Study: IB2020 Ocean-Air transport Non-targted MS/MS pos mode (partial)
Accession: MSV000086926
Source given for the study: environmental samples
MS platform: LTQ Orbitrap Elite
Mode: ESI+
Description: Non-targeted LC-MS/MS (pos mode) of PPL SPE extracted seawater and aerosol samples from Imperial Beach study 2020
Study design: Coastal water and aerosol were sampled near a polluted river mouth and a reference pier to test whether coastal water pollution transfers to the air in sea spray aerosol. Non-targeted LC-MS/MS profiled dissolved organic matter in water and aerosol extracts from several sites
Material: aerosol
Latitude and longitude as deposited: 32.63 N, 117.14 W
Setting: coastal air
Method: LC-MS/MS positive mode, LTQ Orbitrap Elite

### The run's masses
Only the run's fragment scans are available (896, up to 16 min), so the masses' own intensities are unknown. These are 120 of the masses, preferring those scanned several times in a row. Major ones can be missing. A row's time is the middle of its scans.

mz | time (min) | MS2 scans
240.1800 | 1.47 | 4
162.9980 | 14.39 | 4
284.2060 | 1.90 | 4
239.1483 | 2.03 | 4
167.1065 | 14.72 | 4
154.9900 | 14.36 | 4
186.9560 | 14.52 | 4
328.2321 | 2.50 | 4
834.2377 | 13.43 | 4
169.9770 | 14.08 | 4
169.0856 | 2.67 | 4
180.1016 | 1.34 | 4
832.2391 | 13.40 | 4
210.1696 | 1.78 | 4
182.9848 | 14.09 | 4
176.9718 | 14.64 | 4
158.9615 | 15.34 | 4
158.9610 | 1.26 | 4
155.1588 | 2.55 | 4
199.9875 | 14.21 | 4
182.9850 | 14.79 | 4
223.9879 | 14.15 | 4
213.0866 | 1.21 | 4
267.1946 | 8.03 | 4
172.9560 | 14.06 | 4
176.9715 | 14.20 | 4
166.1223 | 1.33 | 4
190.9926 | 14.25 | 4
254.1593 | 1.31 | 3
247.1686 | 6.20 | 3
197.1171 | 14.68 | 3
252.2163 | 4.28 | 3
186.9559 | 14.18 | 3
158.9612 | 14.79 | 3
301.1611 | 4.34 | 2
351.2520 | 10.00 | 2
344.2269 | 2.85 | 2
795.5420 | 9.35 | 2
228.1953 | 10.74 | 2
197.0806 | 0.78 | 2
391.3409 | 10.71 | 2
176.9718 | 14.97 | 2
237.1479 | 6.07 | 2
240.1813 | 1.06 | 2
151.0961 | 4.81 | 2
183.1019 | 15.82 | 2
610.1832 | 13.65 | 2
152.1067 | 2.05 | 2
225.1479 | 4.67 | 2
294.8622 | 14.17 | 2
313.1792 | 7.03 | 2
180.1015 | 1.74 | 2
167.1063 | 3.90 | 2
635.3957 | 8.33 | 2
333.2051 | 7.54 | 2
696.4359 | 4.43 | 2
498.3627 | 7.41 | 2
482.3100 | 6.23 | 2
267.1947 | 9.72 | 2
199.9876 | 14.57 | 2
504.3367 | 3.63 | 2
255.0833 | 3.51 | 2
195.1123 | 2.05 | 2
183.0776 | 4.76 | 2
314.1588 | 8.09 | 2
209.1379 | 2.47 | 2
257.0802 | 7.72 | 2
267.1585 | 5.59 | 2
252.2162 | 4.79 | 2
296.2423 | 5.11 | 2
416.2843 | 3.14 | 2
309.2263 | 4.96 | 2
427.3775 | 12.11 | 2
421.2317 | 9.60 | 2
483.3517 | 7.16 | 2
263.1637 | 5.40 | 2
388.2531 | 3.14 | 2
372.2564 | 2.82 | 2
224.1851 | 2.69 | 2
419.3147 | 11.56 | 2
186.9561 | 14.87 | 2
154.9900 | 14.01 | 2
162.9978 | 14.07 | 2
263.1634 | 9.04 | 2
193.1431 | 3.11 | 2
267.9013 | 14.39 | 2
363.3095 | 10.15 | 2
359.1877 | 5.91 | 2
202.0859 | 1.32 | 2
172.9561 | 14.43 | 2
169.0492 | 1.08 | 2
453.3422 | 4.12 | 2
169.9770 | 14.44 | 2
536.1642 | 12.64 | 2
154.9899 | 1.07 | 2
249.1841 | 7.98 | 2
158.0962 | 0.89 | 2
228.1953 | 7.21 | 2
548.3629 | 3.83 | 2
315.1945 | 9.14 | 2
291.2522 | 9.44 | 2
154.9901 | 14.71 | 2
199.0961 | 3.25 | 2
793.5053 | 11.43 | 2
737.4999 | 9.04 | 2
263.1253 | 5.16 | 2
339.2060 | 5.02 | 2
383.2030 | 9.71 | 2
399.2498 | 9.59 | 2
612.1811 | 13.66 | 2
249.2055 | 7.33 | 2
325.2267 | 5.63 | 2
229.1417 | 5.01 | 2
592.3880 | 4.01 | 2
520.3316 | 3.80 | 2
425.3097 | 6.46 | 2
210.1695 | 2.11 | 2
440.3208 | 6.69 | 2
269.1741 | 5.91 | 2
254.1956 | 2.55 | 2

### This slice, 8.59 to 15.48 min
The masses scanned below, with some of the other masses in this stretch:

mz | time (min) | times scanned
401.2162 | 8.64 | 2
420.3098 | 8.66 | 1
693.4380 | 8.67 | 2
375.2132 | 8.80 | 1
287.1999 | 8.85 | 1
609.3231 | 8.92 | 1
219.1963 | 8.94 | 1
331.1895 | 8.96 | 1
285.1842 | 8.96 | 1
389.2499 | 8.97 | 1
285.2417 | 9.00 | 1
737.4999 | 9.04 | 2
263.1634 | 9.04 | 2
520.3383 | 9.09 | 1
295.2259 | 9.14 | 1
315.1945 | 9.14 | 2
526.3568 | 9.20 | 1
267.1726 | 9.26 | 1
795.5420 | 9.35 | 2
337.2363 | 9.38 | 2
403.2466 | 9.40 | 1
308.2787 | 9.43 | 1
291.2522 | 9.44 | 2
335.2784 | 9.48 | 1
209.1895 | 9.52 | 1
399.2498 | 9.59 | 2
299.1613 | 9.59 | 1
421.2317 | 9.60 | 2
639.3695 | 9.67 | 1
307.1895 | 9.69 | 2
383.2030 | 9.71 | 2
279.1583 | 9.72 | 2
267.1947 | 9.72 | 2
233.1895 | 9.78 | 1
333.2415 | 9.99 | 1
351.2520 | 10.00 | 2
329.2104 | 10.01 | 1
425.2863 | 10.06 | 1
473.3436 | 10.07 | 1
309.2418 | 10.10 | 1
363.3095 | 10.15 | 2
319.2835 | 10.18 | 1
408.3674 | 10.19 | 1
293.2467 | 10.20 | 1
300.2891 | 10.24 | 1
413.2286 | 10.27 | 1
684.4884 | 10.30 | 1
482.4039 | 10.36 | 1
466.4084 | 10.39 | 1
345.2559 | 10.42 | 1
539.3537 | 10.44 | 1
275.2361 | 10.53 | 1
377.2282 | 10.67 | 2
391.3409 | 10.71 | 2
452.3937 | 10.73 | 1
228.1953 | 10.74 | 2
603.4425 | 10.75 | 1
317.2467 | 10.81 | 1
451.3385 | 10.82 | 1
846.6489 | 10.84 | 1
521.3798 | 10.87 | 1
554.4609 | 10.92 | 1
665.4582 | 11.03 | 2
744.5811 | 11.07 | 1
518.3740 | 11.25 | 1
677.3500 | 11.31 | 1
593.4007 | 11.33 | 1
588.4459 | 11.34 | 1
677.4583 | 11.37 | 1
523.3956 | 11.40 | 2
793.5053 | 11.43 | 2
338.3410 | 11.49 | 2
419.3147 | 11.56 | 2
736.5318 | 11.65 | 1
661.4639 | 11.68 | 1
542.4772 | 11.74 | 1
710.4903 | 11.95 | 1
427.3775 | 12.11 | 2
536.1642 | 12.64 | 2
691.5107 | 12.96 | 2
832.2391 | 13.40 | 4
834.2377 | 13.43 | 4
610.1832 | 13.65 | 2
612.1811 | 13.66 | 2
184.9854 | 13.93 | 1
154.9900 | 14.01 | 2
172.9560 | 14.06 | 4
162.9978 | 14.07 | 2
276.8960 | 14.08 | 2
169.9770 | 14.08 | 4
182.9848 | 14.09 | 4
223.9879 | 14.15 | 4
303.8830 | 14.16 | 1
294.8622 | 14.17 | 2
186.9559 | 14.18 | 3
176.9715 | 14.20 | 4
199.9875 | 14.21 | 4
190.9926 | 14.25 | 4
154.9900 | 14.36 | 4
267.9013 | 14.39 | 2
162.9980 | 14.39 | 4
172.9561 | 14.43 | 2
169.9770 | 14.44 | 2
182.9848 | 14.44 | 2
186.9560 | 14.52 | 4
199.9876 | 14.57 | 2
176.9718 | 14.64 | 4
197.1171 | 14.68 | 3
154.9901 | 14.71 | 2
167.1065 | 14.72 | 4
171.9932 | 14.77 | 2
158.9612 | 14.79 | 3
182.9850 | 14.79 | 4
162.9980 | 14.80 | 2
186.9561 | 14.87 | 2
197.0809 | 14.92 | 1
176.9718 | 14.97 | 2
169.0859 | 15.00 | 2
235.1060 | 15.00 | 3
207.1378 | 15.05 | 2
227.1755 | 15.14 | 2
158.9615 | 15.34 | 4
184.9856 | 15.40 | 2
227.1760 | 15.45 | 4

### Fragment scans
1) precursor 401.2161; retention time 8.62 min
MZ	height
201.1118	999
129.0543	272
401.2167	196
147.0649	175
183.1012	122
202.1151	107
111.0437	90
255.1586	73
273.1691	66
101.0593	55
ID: Ion formula C20H33O8+; adduct and structure open. Class: Carboxylic acids and derivatives.
Peak assignments:
  401.2167 precursor
  273.1691 C14H25O5+
  255.1586 C14H23O4+
  201.1118 C10H17O4+
  183.1012 C10H15O3+
  147.0649 C6H11O4+
  129.0543 C6H9O3+
  111.0437 C6H7O2+
  101.0593 C5H9O2+

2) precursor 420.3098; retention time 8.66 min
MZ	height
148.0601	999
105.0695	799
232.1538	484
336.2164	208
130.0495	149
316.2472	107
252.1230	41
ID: Likely formula C25H41NO4 ([M+H]+, ion C25H42NO4+). Class: Carboxylic acids and derivatives.
Peak assignments:
  336.2164 C19H30NO4+
  316.2472 C17H34NO4+
  252.1230 C13H18NO4+
  232.1538 C11H22NO4+
  148.0601 C5H10NO4+
  130.0495 C5H8NO3+
  105.0695 C8H9+

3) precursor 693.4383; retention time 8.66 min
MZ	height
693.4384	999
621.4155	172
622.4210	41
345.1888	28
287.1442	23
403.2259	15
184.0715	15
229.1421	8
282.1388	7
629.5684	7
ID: Likely formula C33H66O13 ([M+Na]+, ion C33H66NaO13+). This ion alone may not settle the call.
Peak assignments:
  693.4384 precursor
  621.4155 C30H62NaO11+
  345.1888 C17H29O7+
  229.1421 C12H21O4+

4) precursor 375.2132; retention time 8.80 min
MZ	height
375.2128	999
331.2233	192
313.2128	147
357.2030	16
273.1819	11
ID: Likely formula C20H32O5 ([M+Na]+, ion C20H32NaO5+).
Peak assignments:
  375.2128 precursor
  357.2030 C20H30NaO4+
  331.2233 C19H32NaO3+
  313.2128 C19H30NaO2+
  273.1819 C16H26NaO2+
Ranked candidates for C20H32O5 [M+Na]+:
  0.16 Neorustmicin D, CCC1OC(=O)C(C)C(O)C(=O)CC(C)=CC(C)C(O)C(C)=CC1C
  0.08 Narbonolide, CCC1OC(=O)C(C)C(=O)C(C)C(O)C(C)CC(C)C(=O)C=CC1C
  0.07 Neorustmicin C, CCC1OC(=O)C(C)C(O)C(C)=CC(=O)CC(C)C(O)C(C)=CC1C
  0.69 none of these

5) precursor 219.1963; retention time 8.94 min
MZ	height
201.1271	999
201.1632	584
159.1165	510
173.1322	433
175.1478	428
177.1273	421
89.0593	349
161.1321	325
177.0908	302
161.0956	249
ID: By mass alone: 161.1321 C12H17+, 89.0593 C4H9O2+. Commonly read as 89.0593 (polyethylene glycol unit), though other structures fit.

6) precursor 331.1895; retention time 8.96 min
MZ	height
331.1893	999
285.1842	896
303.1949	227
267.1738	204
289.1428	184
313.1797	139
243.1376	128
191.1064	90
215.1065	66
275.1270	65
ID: Putatively carnosol (C20H26O4, [M+H]+): CC(C)c1cc2c(c(O)c1O)C13CCCC(C)(C)C1CC2OC3=O. Class: Lipids and lipid-like molecules / Prenol lipids.
Peak assignments:
  331.1893 precursor
  313.1797 C20H25O3+
  303.1949 C19H27O3+
  289.1428 C17H21O4+
  285.1842 C19H25O2+
  275.1270 C16H19O4+
  267.1738 C19H23O+
  243.1376 C16H19O2+
  215.1065 C14H15O2+
  191.1064 C12H15O2+

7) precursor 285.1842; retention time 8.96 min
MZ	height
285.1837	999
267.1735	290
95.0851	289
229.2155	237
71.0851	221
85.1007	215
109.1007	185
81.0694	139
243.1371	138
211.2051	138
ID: Ion formula C19H25O2+; adduct and structure open. Possibly formed in the source.
Peak assignments:
  285.1837 precursor
  267.1735 C19H23O+
  243.1371 C16H19O2+
  109.1007 C8H13+
  95.0851 C7H11+
  85.1007 C6H13+
  81.0694 C6H9+
  71.0851 C5H11+

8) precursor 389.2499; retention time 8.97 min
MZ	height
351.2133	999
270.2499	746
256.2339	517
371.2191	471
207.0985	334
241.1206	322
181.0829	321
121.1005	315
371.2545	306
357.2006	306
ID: Tentative composition C18H38NaO7+. This ion alone may not settle the call.

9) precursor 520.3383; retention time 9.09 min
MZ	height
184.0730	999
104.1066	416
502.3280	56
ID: Fragments are those of a lysophosphatidylcholine. Mass fits LPC 18:2, C26H50NO7P, as [M+H]+.
Peak assignments:
  502.3280 C26H49NO6P+
  184.0730 C5H15NO4P+
  104.1066 C5H14NO+

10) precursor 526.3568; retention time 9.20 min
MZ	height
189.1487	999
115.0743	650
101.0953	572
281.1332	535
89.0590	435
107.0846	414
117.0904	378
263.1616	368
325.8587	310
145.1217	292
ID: By mass alone: 145.1217 C8H17O2+, 117.0904 C6H13O2+, 107.0846 C8H11+, 101.0953 C6H13O+, 89.0590 C4H9O2+. Commonly read as 89.0590 (polyethylene glycol unit), though other structures fit.

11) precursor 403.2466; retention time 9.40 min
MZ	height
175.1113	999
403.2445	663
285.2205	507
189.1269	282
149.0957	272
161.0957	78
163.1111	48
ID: Likely formula C24H34O5 ([M+H]+, ion C24H35O5+).
Peak assignments:
  403.2445 precursor
  285.2205 C20H29O+
  189.1269 C13H17O+
  175.1113 C12H15O+
  163.1111 C11H15O+
  161.0957 C11H13O+
  149.0957 C10H13O+

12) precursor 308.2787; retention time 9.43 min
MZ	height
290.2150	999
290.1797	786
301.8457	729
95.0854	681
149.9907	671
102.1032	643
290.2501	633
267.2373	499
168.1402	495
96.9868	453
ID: Ion formula C16H38NO4+; adduct and structure open. This ion alone may not settle the call.

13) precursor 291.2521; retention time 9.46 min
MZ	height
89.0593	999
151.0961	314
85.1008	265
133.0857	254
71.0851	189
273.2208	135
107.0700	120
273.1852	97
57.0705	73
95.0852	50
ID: Likely formula C16H34O4 ([M+H]+, ion C16H35O4+). Class: Organooxygen compounds.
Peak assignments:
  151.0961 C6H15O4+
  107.0700 C4H11O3+
  95.0852 C7H11+
  85.1008 C6H13+
  71.0851 C5H11+
  57.0705 C4H9+

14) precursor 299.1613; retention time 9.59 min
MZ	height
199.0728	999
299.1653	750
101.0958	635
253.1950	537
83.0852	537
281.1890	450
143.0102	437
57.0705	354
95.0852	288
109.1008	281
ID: Ion formula C12H28O6P+; adduct and structure open. Class: Organic phosphoric acids and derivatives. Possibly formed in the source.
Peak assignments:
  199.0728 C6H16O5P+
  143.0102 C2H8O5P+
  109.1008 C8H13+
  101.0958 C6H13O+
  95.0852 C7H11+
  83.0852 C6H11+
  57.0705 C4H9+

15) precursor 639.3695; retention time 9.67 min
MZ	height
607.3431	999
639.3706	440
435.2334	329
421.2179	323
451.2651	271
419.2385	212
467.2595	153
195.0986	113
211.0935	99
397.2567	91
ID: Likely formula C32H56O11 ([M+Na]+, ion C32H56NaO11+).
Peak assignments:
  639.3706 precursor
  607.3431 C31H52NaO10+
  467.2595 C23H40NaO8+
  451.2651 C23H40NaO7+
  435.2334 C22H36NaO7+
  421.2179 C21H34NaO7+
  419.2385 C22H36NaO6+
  397.2567 C22H37O6+
  211.0935 C9H16NaO4+
  195.0986 C9H16NaO3+

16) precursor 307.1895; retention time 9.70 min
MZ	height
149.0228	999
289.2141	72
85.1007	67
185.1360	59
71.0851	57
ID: Likely formula C18H26O4 ([M+H]+, ion C18H27O4+). Class: Benzene and substituted derivatives.
Peak assignments:
  149.0228 C8H5O3+
  85.1007 C6H13+
  71.0851 C5H11+

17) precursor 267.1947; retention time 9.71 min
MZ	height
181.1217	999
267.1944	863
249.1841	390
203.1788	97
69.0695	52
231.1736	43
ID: Ion formula C16H27O3+; adduct and structure open.
Peak assignments:
  267.1944 precursor
  249.1841 C16H25O2+
  231.1736 C16H23O+
  203.1788 C15H23+
  181.1217 C11H17O2+
  69.0695 C5H9+

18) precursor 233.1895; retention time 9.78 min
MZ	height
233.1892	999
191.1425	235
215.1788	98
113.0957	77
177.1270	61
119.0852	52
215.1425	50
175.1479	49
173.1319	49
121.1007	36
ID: Ion formula C16H25O+; adduct and structure open.
Peak assignments:
  233.1892 precursor
  215.1788 C16H23+
  191.1425 C13H19O+
  177.1270 C12H17O+
  175.1479 C13H19+
  173.1319 C13H17+
  121.1007 C9H13+
  119.0852 C9H11+
  113.0957 C7H13O+

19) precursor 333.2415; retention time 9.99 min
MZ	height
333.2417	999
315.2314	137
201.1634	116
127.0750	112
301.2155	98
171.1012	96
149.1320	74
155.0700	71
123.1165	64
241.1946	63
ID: Ion formula C21H33O3+; adduct and structure open. Class: Prenol lipids.
Peak assignments:
  333.2417 precursor
  315.2314 C21H31O2+
  301.2155 C20H29O2+
  241.1946 C18H25+
  201.1634 C15H21+
  171.1012 C9H15O3+
  155.0700 C8H11O3+
  149.1320 C11H17+
  127.0750 C7H11O2+
  123.1165 C9H15+

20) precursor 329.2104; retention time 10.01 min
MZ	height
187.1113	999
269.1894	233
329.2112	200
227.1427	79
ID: Ion formula C21H29O3+; adduct and structure open. Class: Prenol lipids.
Peak assignments:
  329.2112 precursor
  269.1894 C19H25O+
  227.1427 C16H19O+
  187.1113 C13H15O+

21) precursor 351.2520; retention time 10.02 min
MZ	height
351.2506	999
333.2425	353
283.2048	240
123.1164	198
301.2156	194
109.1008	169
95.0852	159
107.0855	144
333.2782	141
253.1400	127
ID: Ion formula C21H35O4+; adduct and structure open.
Peak assignments:
  351.2506 precursor
  333.2425 C21H33O3+
  301.2156 C20H29O2+
  283.2048 C20H27O+
  123.1164 C9H15+
  109.1008 C8H13+
  107.0855 C8H11+
  95.0852 C7H11+

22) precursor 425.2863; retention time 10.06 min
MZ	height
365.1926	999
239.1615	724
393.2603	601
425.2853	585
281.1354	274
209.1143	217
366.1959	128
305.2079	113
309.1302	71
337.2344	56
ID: Likely formula C22H42O6 ([M+Na]+, ion C22H42NaO6+).
Peak assignments:
  425.2853 precursor
  393.2603 C21H38NaO5+
  337.2344 C18H34NaO4+
  305.2079 C17H30NaO3+
  281.1354 C13H22NaO5+
  239.1615 C12H24NaO3+
  209.1143 C10H18NaO3+

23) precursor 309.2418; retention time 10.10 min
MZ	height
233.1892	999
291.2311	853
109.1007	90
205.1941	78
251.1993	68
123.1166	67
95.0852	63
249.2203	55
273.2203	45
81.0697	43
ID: Ion formula C19H33O3+; adduct and structure open.
Peak assignments:
  291.2311 C19H31O2+
  273.2203 C19H29O+
  251.1993 C16H27O2+
  249.2203 C17H29O+
  233.1892 C16H25O+
  205.1941 C15H25+
  123.1166 C9H15+
  109.1007 C8H13+
  95.0852 C7H11+
  81.0697 C6H9+

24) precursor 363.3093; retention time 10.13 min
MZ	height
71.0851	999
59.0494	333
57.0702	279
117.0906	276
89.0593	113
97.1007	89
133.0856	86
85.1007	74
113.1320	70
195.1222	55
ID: Likely formula C20H42O5 ([M+H]+, ion C20H43O5+). Class: Organooxygen compounds.
Peak assignments:
  195.1222 C8H19O5+
  117.0906 C6H13O2+
  113.1320 C8H17+
  97.1007 C7H13+
  85.1007 C6H13+
  71.0851 C5H11+
  59.0494 C3H7O+
  57.0702 C4H9+
Ranked candidates for C20H42O5 [M+H]+:
  0.17 CCCCC(CC)COCC(C)OCC(C)OCC(C)OCC(C)O
  0.14 CCCCCCCCOCC(C)OCC(C)OCC(C)OCC(C)O
  0.07 3,6,9,12-Tetraoxatetracosan-1-ol, CCCCCCCCCCCCOCCOCCOCCOCCO
  0.04 2-[2-[2-(2-octoxypropoxy)propoxy]propoxy]propan-1-ol, CCCCCCCCOC(C)COC(C)COC(C)COC(C)CO
  0.03 CCCCC(CC)COC(C)COC(C)COC(C)COC(C)CO
  0.55 none of these

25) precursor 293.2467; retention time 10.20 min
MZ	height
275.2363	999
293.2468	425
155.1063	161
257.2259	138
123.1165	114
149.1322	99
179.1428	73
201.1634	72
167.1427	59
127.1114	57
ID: Likely formula C19H32O2 ([M+H]+, ion C19H33O2+).
Peak assignments:
  293.2468 precursor
  275.2363 C19H31O+
  257.2259 C19H29+
  179.1428 C12H19O+
  167.1427 C11H19O+
  155.1063 C9H15O2+
  149.1322 C11H17+
  127.1114 C8H15O+
  123.1165 C9H15+

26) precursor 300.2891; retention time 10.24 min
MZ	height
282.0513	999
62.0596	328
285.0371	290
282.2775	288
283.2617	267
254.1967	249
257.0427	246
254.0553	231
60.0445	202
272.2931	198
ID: Ion formula C18H38NO2+; adduct and structure open.

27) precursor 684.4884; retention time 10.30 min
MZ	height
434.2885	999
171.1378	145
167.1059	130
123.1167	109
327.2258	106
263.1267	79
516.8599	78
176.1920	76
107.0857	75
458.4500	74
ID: By mass alone: 171.1378 C10H19O2+, 123.1167 C9H15+, 107.0857 C8H11+.

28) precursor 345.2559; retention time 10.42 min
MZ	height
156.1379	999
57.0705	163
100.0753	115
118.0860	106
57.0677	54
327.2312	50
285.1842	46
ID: By mass alone: 156.1379 C9H18NO+, 118.0860 C5H12NO2+, 100.0753 C5H10NO+.

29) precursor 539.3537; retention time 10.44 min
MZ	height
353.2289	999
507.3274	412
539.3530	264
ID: Ion formula C28H52NaO8+; adduct and structure open.
Peak assignments:
  539.3530 precursor
  507.3274 C27H48NaO7+
  353.2289 C18H34NaO5+
Ranked candidates for C28H52O8 [M+Na]+:
  0.06 CC(C)OC(C)COC(=O)C(C)(C)OC1CCCCC(OC(C)(C)C(=O)OCC(C)OC(C)C)CC1
  0.04 CC(C)OC(C)COC(=O)C(C)(C)OCC1CCC(COC(C)(C)C(=O)OCC(C)OC(C)C)CC1
  0.90 none of these

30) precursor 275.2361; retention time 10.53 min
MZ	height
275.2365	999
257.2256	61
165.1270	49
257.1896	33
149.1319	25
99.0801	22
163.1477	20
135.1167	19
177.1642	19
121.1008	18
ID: Ion formula C19H31O+; adduct and structure open.
Peak assignments:
  275.2365 precursor
  257.2256 C19H29+
  177.1642 C13H21+
  165.1270 C11H17O+
  163.1477 C12H19+
  149.1319 C11H17+
  135.1167 C10H15+
  121.1008 C9H13+
  99.0801 C6H11O+

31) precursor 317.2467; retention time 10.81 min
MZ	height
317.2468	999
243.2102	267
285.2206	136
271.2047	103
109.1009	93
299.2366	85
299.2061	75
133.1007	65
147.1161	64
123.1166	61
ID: Ion formula C21H33O2+; adduct and structure open.
Peak assignments:
  317.2468 precursor
  299.2366 C21H31O+
  285.2206 C20H29O+
  271.2047 C19H27O+
  243.2102 C18H27+
  147.1161 C11H15+
  133.1007 C10H13+
  123.1166 C9H15+
  109.1009 C8H13+

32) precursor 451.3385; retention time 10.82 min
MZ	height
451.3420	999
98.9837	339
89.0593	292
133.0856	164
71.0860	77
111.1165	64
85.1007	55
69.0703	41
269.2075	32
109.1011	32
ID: By mass alone: 133.0856 C6H13O3+, 111.1165 C8H15+, 109.1011 C8H13+, 89.0593 C4H9O2+, 85.1007 C6H13+. Commonly read as 133.0856 (polyethylene glycol unit), 89.0593 (polyethylene glycol unit), though other structures fit. Ranked ion formulas (unconfirmed): C25H48NaO5+, score 0.09.

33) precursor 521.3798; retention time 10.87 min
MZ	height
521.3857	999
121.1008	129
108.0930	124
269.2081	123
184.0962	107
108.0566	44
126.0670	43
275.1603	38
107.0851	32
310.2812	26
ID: By mass alone: 121.1008 C9H13+, 107.0851 C8H11+.

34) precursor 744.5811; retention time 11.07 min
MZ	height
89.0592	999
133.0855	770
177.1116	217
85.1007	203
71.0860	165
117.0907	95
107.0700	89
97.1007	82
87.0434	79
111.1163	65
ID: Likely formula C38H78O12 ([M+NH4]+, ion C38H82NO12+). Class: Organooxygen compounds.
Peak assignments:
  177.1116 C8H17O4+
  133.0855 C6H13O3+
  117.0907 C6H13O2+
  111.1163 C8H15+
  107.0700 C4H11O3+
  97.1007 C7H13+
  89.0592 C4H9O2+
  87.0434 C4H7O2+
  85.1007 C6H13+
  71.0860 C5H11+
Ranked candidates for C38H78O12 [M+NH4]+:
  0.44 CCCCCCCCCCCCCCCCOCCOCCOCCOCCOCCOCCOCCOCCOCCOCCOCCO
  0.56 none of these

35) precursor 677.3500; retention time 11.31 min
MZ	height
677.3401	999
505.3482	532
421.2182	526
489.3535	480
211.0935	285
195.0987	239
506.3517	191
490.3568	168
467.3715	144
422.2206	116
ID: No confident match or formula.

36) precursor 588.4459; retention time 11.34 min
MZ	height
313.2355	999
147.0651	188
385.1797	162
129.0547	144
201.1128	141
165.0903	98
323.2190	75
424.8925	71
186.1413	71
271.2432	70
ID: Likely formula C32H58O8 ([M+NH4]+, ion C32H62NO8+). Class: Fatty Acyls. This ion alone may not settle the call.
Peak assignments:
  313.2355 C18H33O4+
  165.0903 C10H13O2+
  147.0651 C6H11O4+
  129.0547 C6H9O3+

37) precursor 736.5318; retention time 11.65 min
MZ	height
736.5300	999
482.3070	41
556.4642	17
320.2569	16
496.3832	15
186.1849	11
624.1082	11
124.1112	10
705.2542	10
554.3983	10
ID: By mass alone: 124.1112 C8H14N+.

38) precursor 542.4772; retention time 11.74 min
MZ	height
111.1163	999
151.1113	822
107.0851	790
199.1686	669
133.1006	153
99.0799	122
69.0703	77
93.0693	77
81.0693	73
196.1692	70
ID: Ranked ion formulas (unconfirmed): C32H64NO5+, score 0.89. Top candidate: [M+NH4]+ of C32H60O5. Under C32H64NO5+: fragment formulas: 199.1686 C12H23O2+, 196.1692 C12H22NO+, 151.1113 C10H15O+, 133.1006 C10H13+, 111.1163 C8H15+, 107.0851 C8H11+, 99.0799 C6H11O+, 93.0693 C7H9+, 81.0693 C6H9+, 69.0703 C5H9+.

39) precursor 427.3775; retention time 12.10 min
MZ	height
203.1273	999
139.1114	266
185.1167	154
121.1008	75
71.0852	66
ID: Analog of Di(2-ethylhexyl) adipate (CCCCC(CC)COC(=O)CCCCC(=O)OCC(CC)CCCC); mass difference +56.0626, +C4H8. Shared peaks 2, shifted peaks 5. Formula C26H50O4, [M+H]+. The formula is firmer than the structure.
Peak assignments:
  203.1273 C10H19O4+
  185.1167 C10H17O3+
  71.0852 C5H11+

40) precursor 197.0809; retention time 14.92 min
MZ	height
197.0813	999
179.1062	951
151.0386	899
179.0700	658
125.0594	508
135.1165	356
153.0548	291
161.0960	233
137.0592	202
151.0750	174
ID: Likely formula C10H12O4 ([M+H]+, ion C10H13O4+).
Peak assignments:
  197.0813 precursor
  179.0700 C10H11O3+
  153.0548 C8H9O3+
  151.0750 C9H11O2+
  151.0386 C8H7O3+
  137.0592 C8H9O2+
  125.0594 C7H9O2+
Ranked candidates for C10H12O4 [M+H]+:
  0.18 beta-Hydroxypropiovanillone, COc1cc(C(=O)CCO)ccc1O
  0.04 2,4'-dihydroxy-3'-methoxypropiophenone, COc1cc(C(=O)C(C)O)ccc1O
  0.78 none of these

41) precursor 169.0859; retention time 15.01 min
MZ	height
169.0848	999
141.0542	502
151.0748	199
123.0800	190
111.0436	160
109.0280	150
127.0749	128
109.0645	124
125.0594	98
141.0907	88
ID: Likely formula C9H12O3 ([M+H]+, ion C9H13O3+).
Peak assignments:
  169.0848 precursor
  151.0748 C9H11O2+
  141.0907 C8H13O2+
  141.0542 C7H9O3+
  127.0749 C7H11O2+
  125.0594 C7H9O2+
  123.0800 C8H11O+
  111.0436 C6H7O2+
  109.0645 C7H9O+
  109.0280 C6H5O2+
Ranked candidates for C9H12O3 [M+H]+:
  0.11 3-methyl-2-(3-oxobutyl)-2H-furan-5-one, CC(=O)CCC1OC(=O)C=C1C
  0.04 3,5-dimethyl-5-(2-oxopropyl)furan-2-one, CC(=O)CC1(C)C=C(C)C(=O)O1
  0.03 8-oxaspiro[4.5]decane-7,9-dione, O=C1CC2(CCCC2)CC(=O)O1
  0.82 none of these

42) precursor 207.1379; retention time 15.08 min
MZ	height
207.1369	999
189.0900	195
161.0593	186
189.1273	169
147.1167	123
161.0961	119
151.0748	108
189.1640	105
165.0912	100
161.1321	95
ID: Ion formula C13H19O2+; adduct and structure open.
Peak assignments:
  207.1369 precursor
  189.1273 C13H17O+
  165.0912 C10H13O2+
  161.1321 C12H17+
  161.0961 C11H13O+
  151.0748 C9H11O2+
  147.1167 C11H15+
Ranked candidates for C13H18O2 [M+H]+:
  0.10 1-Phenylpropyl butyrate, CCCC(=O)OC(CC)c1ccccc1
  0.06 C=CCC1C(=O)CC2(C)CC(=O)CC12C
  0.84 none of these

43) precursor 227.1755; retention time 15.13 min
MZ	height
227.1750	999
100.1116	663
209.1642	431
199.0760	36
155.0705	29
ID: Likely formula C12H22N2O2 ([M+H]+, ion C12H23N2O2+).
Peak assignments:
  227.1750 precursor
  209.1642 C12H21N2O+
  100.1116 C6H14N+
Ranked candidates for C12H22N2O2 [M+H]+:
  0.43 1,8-diazacyclotetradecane-2,7-dione, O=C1CCCCC(=O)NCCCCCCN1
  0.57 none of these

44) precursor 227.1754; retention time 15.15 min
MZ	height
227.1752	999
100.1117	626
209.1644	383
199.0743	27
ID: Likely formula C12H22N2O2 ([M+H]+, ion C12H23N2O2+).
Peak assignments:
  227.1752 precursor
  209.1644 C12H21N2O+
  100.1117 C6H14N+
Ranked candidates for C12H22N2O2 [M+H]+:
  0.43 1,8-diazacyclotetradecane-2,7-dione, O=C1CCCCC(=O)NCCCCCCN1
  0.57 none of these

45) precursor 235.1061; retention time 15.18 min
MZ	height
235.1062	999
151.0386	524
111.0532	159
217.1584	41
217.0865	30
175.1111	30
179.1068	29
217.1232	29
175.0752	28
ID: Likely formula C12H14N2O3 ([M+H]+, ion C12H15N2O3+). This scan alone may not settle the call.
Peak assignments:
  235.1062 precursor
  179.1068 C11H15O2+
  175.0752 C11H11O2+
  151.0386 C8H7O3+

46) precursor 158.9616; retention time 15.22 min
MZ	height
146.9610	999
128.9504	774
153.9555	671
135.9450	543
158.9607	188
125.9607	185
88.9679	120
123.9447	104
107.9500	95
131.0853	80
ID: Likely salt cluster ion.

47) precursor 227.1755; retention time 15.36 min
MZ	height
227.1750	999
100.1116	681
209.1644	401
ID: Likely formula C12H22N2O2 ([M+H]+, ion C12H23N2O2+).
Peak assignments:
  227.1750 precursor
  209.1644 C12H21N2O+
  100.1116 C6H14N+
Ranked candidates for C12H22N2O2 [M+H]+:
  0.43 1,8-diazacyclotetradecane-2,7-dione, O=C1CCCCC(=O)NCCCCCCN1
  0.57 none of these

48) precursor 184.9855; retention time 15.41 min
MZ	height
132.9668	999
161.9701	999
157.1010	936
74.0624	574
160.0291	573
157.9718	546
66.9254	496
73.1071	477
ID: Likely inorganic or metal-containing ion. This scan alone may not settle the call.

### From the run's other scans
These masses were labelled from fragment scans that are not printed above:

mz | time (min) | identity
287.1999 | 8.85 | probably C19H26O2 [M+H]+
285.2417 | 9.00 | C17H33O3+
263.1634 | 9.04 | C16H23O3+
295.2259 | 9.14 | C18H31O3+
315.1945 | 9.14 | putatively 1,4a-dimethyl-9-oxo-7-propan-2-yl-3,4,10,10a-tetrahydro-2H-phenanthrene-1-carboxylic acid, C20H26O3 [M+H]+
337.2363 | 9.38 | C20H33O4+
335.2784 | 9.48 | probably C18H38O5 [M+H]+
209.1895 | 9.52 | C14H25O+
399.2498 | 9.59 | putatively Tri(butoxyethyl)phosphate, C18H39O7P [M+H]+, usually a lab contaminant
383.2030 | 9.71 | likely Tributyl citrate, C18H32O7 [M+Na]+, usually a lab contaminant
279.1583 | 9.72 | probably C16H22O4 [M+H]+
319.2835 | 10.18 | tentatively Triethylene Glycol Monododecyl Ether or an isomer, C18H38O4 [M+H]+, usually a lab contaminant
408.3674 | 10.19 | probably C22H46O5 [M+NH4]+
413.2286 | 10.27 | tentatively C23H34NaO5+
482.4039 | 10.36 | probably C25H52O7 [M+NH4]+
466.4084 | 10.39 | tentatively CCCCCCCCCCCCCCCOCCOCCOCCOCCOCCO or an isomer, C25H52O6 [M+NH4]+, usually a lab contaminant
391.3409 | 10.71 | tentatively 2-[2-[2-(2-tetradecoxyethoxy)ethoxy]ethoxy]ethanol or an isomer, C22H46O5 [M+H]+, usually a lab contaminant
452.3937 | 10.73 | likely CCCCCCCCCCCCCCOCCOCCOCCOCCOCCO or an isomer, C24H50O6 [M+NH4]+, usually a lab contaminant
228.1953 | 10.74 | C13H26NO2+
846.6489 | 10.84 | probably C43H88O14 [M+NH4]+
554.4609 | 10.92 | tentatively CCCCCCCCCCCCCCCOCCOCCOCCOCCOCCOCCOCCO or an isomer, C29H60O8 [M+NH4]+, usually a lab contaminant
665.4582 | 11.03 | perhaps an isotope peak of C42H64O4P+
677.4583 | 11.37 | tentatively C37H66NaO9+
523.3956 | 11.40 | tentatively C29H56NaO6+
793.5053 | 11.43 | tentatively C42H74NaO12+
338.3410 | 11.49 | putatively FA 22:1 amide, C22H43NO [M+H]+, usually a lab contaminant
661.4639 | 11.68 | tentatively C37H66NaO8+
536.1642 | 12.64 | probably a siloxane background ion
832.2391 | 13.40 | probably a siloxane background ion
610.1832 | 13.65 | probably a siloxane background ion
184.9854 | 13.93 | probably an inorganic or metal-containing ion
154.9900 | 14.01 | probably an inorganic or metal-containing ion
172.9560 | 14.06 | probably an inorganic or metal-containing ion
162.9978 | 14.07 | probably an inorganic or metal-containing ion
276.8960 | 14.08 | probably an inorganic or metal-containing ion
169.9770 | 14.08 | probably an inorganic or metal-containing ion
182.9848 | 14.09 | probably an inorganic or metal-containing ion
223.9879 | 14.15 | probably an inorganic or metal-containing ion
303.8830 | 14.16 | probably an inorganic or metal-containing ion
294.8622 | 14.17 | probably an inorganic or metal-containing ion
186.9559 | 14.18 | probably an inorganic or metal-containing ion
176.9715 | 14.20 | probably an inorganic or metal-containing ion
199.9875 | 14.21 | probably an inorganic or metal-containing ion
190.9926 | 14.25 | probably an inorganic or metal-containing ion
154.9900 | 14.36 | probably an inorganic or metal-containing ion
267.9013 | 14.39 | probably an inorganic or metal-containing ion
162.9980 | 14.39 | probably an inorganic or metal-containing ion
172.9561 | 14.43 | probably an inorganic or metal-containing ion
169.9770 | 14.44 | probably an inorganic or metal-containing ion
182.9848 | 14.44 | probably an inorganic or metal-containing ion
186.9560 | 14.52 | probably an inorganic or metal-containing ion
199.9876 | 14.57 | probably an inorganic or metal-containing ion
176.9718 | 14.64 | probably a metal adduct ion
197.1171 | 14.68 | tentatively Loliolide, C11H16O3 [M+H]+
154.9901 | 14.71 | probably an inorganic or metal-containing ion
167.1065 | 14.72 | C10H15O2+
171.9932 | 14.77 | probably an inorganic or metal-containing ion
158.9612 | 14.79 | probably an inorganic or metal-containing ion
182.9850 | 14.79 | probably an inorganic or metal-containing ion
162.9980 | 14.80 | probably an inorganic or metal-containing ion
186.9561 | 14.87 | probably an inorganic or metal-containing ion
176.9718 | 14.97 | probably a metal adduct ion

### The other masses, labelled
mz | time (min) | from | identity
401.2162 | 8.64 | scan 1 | C20H33O8+
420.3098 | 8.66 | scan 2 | probably C25H41NO4 [M+H]+
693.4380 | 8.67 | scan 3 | probably C33H66O13 [M+Na]+
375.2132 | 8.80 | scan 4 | probably C20H32O5 [M+Na]+
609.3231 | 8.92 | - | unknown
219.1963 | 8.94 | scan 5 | unknown
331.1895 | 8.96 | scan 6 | putatively carnosol, C20H26O4 [M+H]+
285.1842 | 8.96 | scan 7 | C19H25O2+
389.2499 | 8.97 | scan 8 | tentatively C18H38NaO7+
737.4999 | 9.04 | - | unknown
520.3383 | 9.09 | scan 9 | LPC 18:2, C26H50NO7P [M+H]+
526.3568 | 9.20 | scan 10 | unknown
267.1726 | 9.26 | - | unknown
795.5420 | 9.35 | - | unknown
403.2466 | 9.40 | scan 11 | probably C24H34O5 [M+H]+
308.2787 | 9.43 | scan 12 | probably C16H38NO4+
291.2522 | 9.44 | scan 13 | probably C16H34O4 [M+H]+
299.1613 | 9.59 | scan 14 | C12H28O6P+
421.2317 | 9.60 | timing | probably [M+Na]+ of the molecule that gives 399.2498 (putatively Tri(butoxyethyl)phosphate), usually a lab contaminant
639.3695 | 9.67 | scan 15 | probably C32H56O11 [M+Na]+
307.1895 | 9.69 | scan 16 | probably C18H26O4 [M+H]+
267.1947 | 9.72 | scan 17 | C16H27O3+
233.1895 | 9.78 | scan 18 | C16H25O+
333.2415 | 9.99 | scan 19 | C21H33O3+
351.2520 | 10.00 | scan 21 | C21H35O4+
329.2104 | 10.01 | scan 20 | C21H29O3+
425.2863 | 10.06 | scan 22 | probably C22H42O6 [M+Na]+
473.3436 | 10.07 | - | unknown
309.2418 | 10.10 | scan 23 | C19H33O3+
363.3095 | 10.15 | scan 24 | probably C20H42O5 [M+H]+
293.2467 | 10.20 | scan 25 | probably C19H32O2 [M+H]+
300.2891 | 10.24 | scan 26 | probably C18H38NO2+
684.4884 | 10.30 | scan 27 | unknown
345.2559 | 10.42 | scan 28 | unknown
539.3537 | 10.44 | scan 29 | C28H52NaO8+
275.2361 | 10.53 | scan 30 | C19H31O+
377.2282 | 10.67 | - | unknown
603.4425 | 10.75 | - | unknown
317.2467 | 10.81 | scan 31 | C21H33O2+
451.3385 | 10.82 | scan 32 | unknown
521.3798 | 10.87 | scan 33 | unknown
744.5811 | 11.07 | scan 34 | probably C38H78O12 [M+NH4]+
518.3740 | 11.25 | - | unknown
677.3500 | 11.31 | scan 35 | unknown
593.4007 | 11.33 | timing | probably [M+Na]+ of the molecule that gives 588.4459 (C32H58O8)
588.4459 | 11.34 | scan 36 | probably C32H58O8 [M+NH4]+
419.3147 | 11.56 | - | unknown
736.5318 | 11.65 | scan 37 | unknown
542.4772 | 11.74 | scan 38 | unknown
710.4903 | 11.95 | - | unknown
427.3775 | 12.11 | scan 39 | probably C26H50O4 [M+H]+
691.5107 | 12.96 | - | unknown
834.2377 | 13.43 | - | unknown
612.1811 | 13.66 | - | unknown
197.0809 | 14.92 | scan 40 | probably C10H12O4 [M+H]+
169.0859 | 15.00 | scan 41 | probably C9H12O3 [M+H]+
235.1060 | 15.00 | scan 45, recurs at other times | probably C12H14N2O3 [M+H]+ (perhaps background, or a peak's tail)
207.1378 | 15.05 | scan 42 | C13H19O2+
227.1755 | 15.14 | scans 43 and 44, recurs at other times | probably C12H22N2O2 [M+H]+ (perhaps background, or a peak's tail)
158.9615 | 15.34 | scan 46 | probably a salt cluster ion
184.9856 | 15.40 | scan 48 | probably an inorganic or metal-containing ion
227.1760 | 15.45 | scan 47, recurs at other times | probably C12H22N2O2 [M+H]+ (perhaps background, or a peak's tail)

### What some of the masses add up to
- At 9.59 min, 2 masses probably come from one molecule, putatively Tri(butoxyethyl)phosphate (C18H39O7P), usually a lab contaminant: 399.2498 [M+H]+ and 421.2317 [M+Na]+.
- At 11.34 min, 2 masses probably come from one molecule, C32H58O8: 588.4459 [M+NH4]+ and 593.4007 [M+Na]+.